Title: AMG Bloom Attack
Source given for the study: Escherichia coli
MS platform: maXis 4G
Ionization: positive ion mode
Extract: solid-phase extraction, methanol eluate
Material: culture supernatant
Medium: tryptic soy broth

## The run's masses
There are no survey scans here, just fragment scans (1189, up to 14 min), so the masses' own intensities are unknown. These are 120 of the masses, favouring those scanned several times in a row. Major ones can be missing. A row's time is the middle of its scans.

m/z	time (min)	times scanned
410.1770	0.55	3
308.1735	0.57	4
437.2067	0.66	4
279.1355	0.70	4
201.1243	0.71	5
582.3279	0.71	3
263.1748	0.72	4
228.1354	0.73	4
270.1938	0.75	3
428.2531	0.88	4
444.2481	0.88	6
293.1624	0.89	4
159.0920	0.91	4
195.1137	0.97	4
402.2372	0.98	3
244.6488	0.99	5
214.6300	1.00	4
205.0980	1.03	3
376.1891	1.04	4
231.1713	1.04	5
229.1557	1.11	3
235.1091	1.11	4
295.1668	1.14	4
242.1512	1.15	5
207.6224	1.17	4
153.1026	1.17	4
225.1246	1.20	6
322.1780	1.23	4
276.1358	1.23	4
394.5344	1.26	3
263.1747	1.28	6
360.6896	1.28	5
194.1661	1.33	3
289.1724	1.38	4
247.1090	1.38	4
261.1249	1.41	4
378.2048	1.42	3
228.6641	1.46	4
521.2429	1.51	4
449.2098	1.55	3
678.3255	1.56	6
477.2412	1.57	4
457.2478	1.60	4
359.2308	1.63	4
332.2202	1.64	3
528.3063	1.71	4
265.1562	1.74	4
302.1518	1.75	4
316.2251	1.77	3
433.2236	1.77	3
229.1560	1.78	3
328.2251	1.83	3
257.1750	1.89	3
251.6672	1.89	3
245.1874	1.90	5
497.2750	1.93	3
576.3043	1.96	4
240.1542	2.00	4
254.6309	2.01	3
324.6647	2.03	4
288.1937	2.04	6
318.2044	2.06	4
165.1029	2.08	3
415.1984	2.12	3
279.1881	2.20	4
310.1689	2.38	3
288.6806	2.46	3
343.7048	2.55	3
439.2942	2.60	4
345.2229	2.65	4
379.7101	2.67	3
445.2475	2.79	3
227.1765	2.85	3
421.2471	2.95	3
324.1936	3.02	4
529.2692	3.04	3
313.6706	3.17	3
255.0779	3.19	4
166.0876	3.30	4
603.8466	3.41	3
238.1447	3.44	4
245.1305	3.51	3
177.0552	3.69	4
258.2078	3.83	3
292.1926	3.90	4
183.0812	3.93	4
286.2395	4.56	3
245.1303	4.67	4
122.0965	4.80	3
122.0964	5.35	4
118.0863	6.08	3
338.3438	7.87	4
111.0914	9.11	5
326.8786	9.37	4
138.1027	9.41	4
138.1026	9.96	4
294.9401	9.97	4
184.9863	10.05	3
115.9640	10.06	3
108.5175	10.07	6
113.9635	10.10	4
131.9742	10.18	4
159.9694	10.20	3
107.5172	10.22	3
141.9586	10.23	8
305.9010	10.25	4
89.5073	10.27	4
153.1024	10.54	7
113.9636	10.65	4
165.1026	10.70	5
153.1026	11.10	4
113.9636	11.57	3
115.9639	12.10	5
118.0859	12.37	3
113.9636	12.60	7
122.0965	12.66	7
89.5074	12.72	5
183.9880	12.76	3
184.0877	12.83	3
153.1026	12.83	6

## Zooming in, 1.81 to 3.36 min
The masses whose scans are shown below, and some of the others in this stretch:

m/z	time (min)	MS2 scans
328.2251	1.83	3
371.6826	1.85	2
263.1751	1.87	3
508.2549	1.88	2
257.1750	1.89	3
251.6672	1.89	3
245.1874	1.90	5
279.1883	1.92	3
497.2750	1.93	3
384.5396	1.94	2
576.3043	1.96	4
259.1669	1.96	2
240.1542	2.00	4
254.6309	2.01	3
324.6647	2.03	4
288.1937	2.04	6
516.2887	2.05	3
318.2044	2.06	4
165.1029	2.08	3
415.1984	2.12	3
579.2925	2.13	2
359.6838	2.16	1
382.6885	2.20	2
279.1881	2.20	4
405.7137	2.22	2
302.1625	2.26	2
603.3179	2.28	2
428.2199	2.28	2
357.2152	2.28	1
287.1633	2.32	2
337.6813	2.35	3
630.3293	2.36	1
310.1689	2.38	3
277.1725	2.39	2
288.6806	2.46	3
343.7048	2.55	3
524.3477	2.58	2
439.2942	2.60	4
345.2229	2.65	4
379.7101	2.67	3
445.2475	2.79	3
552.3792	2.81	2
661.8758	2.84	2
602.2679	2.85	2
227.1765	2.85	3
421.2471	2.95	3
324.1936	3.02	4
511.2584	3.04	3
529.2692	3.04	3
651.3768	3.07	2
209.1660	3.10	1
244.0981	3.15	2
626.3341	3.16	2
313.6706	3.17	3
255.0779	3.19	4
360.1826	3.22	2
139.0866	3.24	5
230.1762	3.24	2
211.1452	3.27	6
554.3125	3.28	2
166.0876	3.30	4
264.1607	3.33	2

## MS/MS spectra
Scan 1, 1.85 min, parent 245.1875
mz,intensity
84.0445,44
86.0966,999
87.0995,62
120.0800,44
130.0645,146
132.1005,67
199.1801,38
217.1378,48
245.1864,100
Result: [M+H]+ of C12H24N2O3; probably H-Ile-Leu-OH, CCC(C)C(N)C(=O)NC(CC(C)C)C(=O)O or a near isomer. (p = 0.78). Likely class: Carboxylic acids and derivatives.
Assigned peaks: 245.1864: precursor | 132.1005: C6H14NO2+ | 130.0645: C9H8N+ | 120.0800: C8H10N+ | 86.0966: C5H12N+ | 84.0445: C4H6NO+

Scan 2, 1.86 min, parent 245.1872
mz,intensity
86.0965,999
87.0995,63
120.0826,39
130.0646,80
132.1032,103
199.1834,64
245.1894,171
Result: [M+H]+ of C12H24N2O3; probably H-Ile-Leu-OH, CCC(C)C(N)C(=O)NC(CC(C)C)C(=O)O or a near isomer. (p = 0.79). Likely class: Carboxylic acids and derivatives.
Assigned peaks: 132.1032: C6H14NO2+ | 130.0646: C9H8N+ | 86.0965: C5H12N+

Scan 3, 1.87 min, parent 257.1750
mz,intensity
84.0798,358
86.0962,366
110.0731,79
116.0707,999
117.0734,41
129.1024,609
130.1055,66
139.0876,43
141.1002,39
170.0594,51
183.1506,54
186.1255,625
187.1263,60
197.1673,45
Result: By mass alone: 86.0962 C5H12N+, 84.0798 C5H10N+. Commonly read as 86.0962 (leucine or isoleucine immonium), 84.0798 (lysine or pipecolate immonium), though other structures fit.

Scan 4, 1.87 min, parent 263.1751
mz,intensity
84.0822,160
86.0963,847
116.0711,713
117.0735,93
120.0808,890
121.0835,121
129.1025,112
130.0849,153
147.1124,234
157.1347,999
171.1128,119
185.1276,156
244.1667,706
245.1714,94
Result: Ion C15H23N2O2+, likely [M+H]+ of C15H22N2O2; structure open. This scan alone may not settle the call. (p = 0.77).
Assigned peaks: 185.1276: C9H17N2O2+ loss of C6H6 | 171.1128: C8H15N2O2+ loss of C7H8 | 157.1347: C8H17N2O+ | 147.1124: C6H15N2O2+ | 130.0849: C6H12NO2+ | 129.1025: C6H13N2O+ | 120.0808: C8H10N+ | 116.0711: C5H10NO2+ | 86.0963: C5H12N+ | 84.0822: C5H10N+

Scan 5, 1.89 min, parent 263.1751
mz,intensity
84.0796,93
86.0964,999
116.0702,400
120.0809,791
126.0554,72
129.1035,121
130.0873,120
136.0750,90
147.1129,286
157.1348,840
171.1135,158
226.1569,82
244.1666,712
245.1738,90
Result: Best ion formula, uncertain: C15H23N2O2+. This scan alone may not settle the call. (p = 0.77).
Assigned peaks: 171.1135: C8H15N2O2+ loss of C7H8 | 157.1348: C8H17N2O+ | 147.1129: C6H15N2O2+ | 136.0750: C8H10NO+ | 130.0873: C6H12NO2+ | 129.1035: C6H13N2O+ | 126.0554: C6H8NO2+ | 120.0809: C8H10N+ | 116.0702: C5H10NO2+ | 86.0964: C5H12N+ | 84.0796: C5H10N+

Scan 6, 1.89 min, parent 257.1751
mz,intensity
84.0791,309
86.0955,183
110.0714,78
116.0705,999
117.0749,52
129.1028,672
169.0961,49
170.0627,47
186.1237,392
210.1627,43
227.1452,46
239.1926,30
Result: By mass alone: 86.0955 C5H12N+, 84.0791 C5H10N+. Commonly read as 86.0955 (leucine or isoleucine immonium), 84.0791 (lysine or pipecolate immonium), though other structures fit.

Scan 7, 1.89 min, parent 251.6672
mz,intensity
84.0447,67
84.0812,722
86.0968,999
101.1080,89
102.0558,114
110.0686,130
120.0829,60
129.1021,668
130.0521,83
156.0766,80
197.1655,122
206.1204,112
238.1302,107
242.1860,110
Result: Not annotated.

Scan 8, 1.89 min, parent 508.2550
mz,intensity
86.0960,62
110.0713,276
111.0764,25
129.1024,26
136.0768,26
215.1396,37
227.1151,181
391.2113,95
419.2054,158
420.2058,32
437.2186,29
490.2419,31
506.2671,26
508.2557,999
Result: Ion C22H34N7O7+, likely [M+H]+ of C22H33N7O7; structure open. (p = 0.88).
Structure candidates for C22H33N7O7 [M+H]+, most likely first: CCC(C)C(NC(=O)CNC(=O)C1CCC(=O)N1)C(=O)NC(Cc1cnc[nH]1)C(=O)NC(C)C(=O)O (in silico): 21% | none of these: 79%
Assigned peaks: 508.2557: precursor | 490.2419: C22H32N7O6+ loss of H2O | 419.2054: C19H27N6O5+ loss of C3H7NO2 | 391.2113: C18H27N6O4+ | 227.1151: C9H15N4O3+ | 215.1396: C10H19N2O3+ | 136.0768: C8H10NO+ | 129.1024: C6H13N2O+ | 110.0713: C5H8N3+ | 86.0960: C5H12N+

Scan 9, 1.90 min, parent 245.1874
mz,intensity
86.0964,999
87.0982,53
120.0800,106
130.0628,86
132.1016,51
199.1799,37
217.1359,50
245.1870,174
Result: [M+H]+ of C12H24N2O3; probably H-Ile-Leu-OH, CCC(C)C(N)C(=O)NC(CC(C)C)C(=O)O or a near isomer. (p = 0.77).
Assigned peaks: 245.1870: precursor | 132.1016: C6H14NO2+ | 120.0800: C8H10N+ | 86.0964: C5H12N+

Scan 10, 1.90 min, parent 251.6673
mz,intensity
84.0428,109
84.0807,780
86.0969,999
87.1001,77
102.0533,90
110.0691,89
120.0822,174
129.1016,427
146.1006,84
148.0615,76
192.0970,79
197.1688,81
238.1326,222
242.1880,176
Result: Not annotated.

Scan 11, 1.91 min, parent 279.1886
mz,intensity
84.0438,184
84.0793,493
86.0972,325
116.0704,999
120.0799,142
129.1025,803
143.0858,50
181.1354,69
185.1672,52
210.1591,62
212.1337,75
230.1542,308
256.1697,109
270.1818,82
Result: By mass alone: 143.0858 C11H11+, 116.0704 C5H10NO2+, 86.0972 C5H12N+, 84.0793 C5H10N+. Commonly read as 86.0972 (leucine or isoleucine immonium), 84.0793 (lysine or pipecolate immonium), though other structures fit.

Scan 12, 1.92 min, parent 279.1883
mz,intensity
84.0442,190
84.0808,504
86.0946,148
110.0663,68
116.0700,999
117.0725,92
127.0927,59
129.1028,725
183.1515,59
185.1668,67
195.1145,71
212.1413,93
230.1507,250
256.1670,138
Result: By mass alone: 116.0700 C5H10NO2+, 84.0808 C5H10N+. Commonly read as 84.0808 (lysine or pipecolate immonium), though other structures fit.

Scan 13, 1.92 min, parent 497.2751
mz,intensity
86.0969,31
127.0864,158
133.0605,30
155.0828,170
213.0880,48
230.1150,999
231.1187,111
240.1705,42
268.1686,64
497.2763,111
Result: Tentatively CCC(C)C(NC(=O)C1CCCN1C(=O)CN)C(=O)N1CCCC1C(=O)NC(CC(N)=O)C(=O)O or a related isomer (C22H36N6O7, [M+H]+). (p = 0.52).
Assigned peaks: 497.2763: precursor | 268.1686: C18H22NO+ | 240.1705: C12H22N3O2+ | 155.0828: C7H11N2O2+ | 127.0864: C6H11N2O+

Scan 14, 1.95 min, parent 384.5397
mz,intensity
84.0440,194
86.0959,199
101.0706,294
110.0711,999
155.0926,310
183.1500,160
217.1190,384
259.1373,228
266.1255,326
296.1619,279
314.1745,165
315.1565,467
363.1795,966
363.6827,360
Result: By mass alone: 101.0706 C4H9N2O+, 86.0959 C5H12N+. Commonly read as 86.0959 (leucine or isoleucine immonium), though other structures fit.

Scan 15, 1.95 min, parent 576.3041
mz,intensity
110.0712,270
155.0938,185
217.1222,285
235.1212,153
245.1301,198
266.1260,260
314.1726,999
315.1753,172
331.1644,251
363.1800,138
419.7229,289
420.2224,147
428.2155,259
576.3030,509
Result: Not annotated.

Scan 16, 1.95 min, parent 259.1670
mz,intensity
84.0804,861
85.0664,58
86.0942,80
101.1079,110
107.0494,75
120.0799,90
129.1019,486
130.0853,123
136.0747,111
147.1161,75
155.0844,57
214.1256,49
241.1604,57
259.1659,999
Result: Ion C12H23N2O4+, likely [M+H]+ of C12H22N2O4; structure open. (p = 0.89).
Structure candidates for C12H22N2O4 [M+H]+, most likely first: CC(=O)CCCC(=O)NC(CCCCN)C(=O)O (in silico): 12% | none of these: 88%
Assigned peaks: 259.1659: precursor | 147.1161: C11H15+ | 136.0747: C8H10NO+ | 130.0853: C6H12NO2+ | 129.1019: C6H13N2O+ | 120.0799: C8H10N+ | 107.0494: C7H7O+ | 101.1079: C5H13N2+ | 85.0664: C5H9O+ | 84.0804: C5H10N+

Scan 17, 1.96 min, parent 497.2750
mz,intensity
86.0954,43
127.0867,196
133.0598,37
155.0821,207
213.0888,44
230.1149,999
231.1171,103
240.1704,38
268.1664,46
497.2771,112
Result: Tentatively CCC(C)C(NC(=O)C1CCCN1C(=O)CN)C(=O)N1CCCC1C(=O)NC(CC(N)=O)C(=O)O or a related isomer (C22H36N6O7, [M+H]+). (p = 0.52). Likely class: Polypeptides.
Assigned peaks: 497.2771: precursor | 268.1664: C13H22N3O3+ | 155.0821: C7H11N2O2+ | 127.0867: C6H11N2O+ | 86.0954: C5H12N+

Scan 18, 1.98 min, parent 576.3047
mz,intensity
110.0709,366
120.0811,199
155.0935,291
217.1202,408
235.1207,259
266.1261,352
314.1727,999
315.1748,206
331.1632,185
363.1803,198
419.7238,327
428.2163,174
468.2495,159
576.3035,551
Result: By mass alone: 120.0811 C8H10N+. Commonly read as 120.0811 (phenylalanine immonium), though other structures fit.

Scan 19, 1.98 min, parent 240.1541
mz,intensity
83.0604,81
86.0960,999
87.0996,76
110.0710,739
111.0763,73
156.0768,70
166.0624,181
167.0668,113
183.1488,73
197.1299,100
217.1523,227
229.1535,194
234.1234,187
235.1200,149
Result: By mass alone: 86.0960 C5H12N+. Commonly read as 86.0960 (leucine or isoleucine immonium), though other structures fit.

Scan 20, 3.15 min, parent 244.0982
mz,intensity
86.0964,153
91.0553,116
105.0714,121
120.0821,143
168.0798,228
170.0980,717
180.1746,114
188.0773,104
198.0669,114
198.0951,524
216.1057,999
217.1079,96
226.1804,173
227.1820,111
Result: Best ion formula, uncertain: C14H14NO3+. This scan alone may not settle the call.

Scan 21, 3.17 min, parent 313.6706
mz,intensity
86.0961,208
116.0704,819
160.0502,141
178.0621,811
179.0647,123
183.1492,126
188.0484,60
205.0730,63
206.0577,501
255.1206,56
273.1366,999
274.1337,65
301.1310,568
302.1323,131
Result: By mass alone: 86.0961 C5H12N+. Commonly read as 86.0961 (leucine or isoleucine immonium), though other structures fit.

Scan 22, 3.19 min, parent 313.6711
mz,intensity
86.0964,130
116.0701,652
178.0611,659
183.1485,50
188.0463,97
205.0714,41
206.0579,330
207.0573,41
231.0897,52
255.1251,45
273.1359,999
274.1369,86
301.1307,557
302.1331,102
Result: By mass alone: 86.0964 C5H12N+.

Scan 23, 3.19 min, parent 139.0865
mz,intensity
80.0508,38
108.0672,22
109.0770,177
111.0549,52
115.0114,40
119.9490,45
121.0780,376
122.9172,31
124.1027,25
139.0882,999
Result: Ion formula C7H11N2O+; adduct and structure open. This scan alone may not settle the call.

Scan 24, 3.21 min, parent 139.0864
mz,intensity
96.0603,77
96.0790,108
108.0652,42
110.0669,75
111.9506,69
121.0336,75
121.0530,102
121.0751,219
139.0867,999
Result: Ion C7H11N2O+, likely [M+H]+ of C7H10N2O; structure open.

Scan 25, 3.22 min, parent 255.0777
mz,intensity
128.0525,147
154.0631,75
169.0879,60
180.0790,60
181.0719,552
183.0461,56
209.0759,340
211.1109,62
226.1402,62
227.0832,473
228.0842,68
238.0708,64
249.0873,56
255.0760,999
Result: Best ion formula, uncertain: C14H11N2O3+.

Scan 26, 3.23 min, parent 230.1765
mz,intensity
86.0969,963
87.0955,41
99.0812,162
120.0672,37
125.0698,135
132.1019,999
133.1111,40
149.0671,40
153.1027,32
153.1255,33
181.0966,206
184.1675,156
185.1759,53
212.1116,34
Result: Ion C12H24NO3+, likely [M+H]+ of C12H23NO3; structure open. This scan alone may not settle the call. (p = 0.92).
Assigned peaks: 132.1019: C6H14NO2+ loss of C6H10O | 99.0812: C6H11O+ | 86.0969: C5H12N+

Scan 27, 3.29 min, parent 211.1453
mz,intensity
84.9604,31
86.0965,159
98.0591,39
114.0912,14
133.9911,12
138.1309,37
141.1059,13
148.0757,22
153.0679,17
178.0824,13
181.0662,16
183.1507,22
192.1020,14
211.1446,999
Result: Ion C11H19N2O2+, likely [M+H]+ of C11H18N2O2; structure open. (p = 0.75).
Structure candidates for C11H18N2O2 [M+H]+, most likely first: Cyclo(proline-leucine), CC(C)CC1NC(=O)C2CCCN2C1=O: 13% | CCCCC1NC(=O)C2CCCN2C1=O: 6% | none of these: 81%
Assigned peaks: 211.1446: precursor | 183.1507: C10H19N2O+ loss of CO | 148.0757: C9H10NO+ | 114.0912: C6H12NO+ loss of C5H7NO | 98.0591: C5H8NO+ | 86.0965: C5H12N+

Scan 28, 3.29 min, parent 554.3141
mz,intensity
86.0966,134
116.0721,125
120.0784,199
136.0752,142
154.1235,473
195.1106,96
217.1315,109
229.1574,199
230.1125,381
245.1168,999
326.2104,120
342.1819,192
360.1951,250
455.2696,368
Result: By mass alone: 116.0721 C5H10NO2+, 86.0966 C5H12N+.

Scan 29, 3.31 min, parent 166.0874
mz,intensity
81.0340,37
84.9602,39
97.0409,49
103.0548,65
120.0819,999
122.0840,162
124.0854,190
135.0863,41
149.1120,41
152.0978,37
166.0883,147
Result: Ion C9H12NO2+, likely [M+H]+ of C9H11NO2; structure open. This scan alone may not settle the call. (p = 0.87).
Structure candidates for C9H11NO2 [M+H]+, most likely first: Phenylalanine, NC(Cc1ccccc1)C(=O)O: 13% | Atrolactamide, CC(O)(C(N)=O)c1ccccc1: 4% | none of these: 83%
Assigned peaks: 120.0819: C8H10N+ loss of CH2O2 | 103.0548: C8H7+ loss of CH5NO2

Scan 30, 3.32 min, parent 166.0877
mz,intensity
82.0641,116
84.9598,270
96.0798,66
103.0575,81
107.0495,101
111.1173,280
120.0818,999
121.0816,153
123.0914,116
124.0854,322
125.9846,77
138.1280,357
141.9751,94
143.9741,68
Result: Ion C9H12NO2+, likely [M+H]+ of C9H11NO2; structure open.

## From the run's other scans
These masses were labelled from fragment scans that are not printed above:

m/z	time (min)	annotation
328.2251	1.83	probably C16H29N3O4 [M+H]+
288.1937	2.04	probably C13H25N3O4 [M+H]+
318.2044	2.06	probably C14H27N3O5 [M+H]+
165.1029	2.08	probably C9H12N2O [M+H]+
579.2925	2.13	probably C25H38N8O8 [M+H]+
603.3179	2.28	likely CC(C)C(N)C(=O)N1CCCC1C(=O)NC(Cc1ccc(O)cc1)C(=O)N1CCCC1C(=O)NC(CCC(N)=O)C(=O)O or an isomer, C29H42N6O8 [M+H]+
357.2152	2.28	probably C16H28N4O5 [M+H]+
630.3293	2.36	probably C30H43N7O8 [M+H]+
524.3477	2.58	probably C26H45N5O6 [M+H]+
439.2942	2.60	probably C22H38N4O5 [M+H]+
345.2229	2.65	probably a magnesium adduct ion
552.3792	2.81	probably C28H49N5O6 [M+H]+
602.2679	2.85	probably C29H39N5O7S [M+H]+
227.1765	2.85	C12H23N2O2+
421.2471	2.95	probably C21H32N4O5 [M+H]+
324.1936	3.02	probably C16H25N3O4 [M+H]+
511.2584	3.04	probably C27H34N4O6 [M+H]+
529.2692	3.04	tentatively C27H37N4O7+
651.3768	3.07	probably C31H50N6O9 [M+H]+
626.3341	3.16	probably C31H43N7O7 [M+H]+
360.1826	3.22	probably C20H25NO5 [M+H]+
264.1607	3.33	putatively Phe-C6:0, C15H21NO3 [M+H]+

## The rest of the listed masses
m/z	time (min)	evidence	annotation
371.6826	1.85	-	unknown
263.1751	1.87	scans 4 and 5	probably C15H22N2O2 [M+H]+
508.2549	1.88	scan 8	probably C22H33N7O7 [M+H]+
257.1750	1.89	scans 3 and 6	unknown
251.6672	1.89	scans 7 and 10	unknown
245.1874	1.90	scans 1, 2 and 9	likely H-Ile-Leu-OH or an isomer, C12H24N2O3 [M+H]+
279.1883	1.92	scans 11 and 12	unknown
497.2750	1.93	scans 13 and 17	tentatively CCC(C)C(NC(=O)C1CCCN1C(=O)CN)C(=O)N1CCCC1C(=O)NC(CC(N)=O)C(=O)O or an isomer, C22H36N6O7 [M+H]+
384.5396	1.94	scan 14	unknown
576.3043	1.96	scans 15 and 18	unknown
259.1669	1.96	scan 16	probably C12H22N2O4 [M+H]+
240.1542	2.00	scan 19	unknown
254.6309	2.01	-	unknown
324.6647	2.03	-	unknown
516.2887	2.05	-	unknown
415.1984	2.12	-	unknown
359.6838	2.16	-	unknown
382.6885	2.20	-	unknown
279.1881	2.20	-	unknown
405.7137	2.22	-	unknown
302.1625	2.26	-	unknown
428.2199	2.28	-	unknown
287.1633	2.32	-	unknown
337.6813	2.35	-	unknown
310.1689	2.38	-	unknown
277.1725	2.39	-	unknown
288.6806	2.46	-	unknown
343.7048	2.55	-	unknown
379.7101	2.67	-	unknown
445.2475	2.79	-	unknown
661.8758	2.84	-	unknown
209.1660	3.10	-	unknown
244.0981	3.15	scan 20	tentatively C14H14NO3+
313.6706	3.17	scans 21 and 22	unknown
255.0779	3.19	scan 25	tentatively C14H11N2O3+
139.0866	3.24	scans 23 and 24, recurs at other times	probably C7H10N2O [M+H]+ (perhaps background, or a peak's tail)
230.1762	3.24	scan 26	probably C12H23NO3 [M+H]+
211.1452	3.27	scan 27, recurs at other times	probably C11H18N2O2 [M+H]+ (perhaps background, or a peak's tail)
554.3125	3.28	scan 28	unknown
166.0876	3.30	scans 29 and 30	probably C9H11NO2 [M+H]+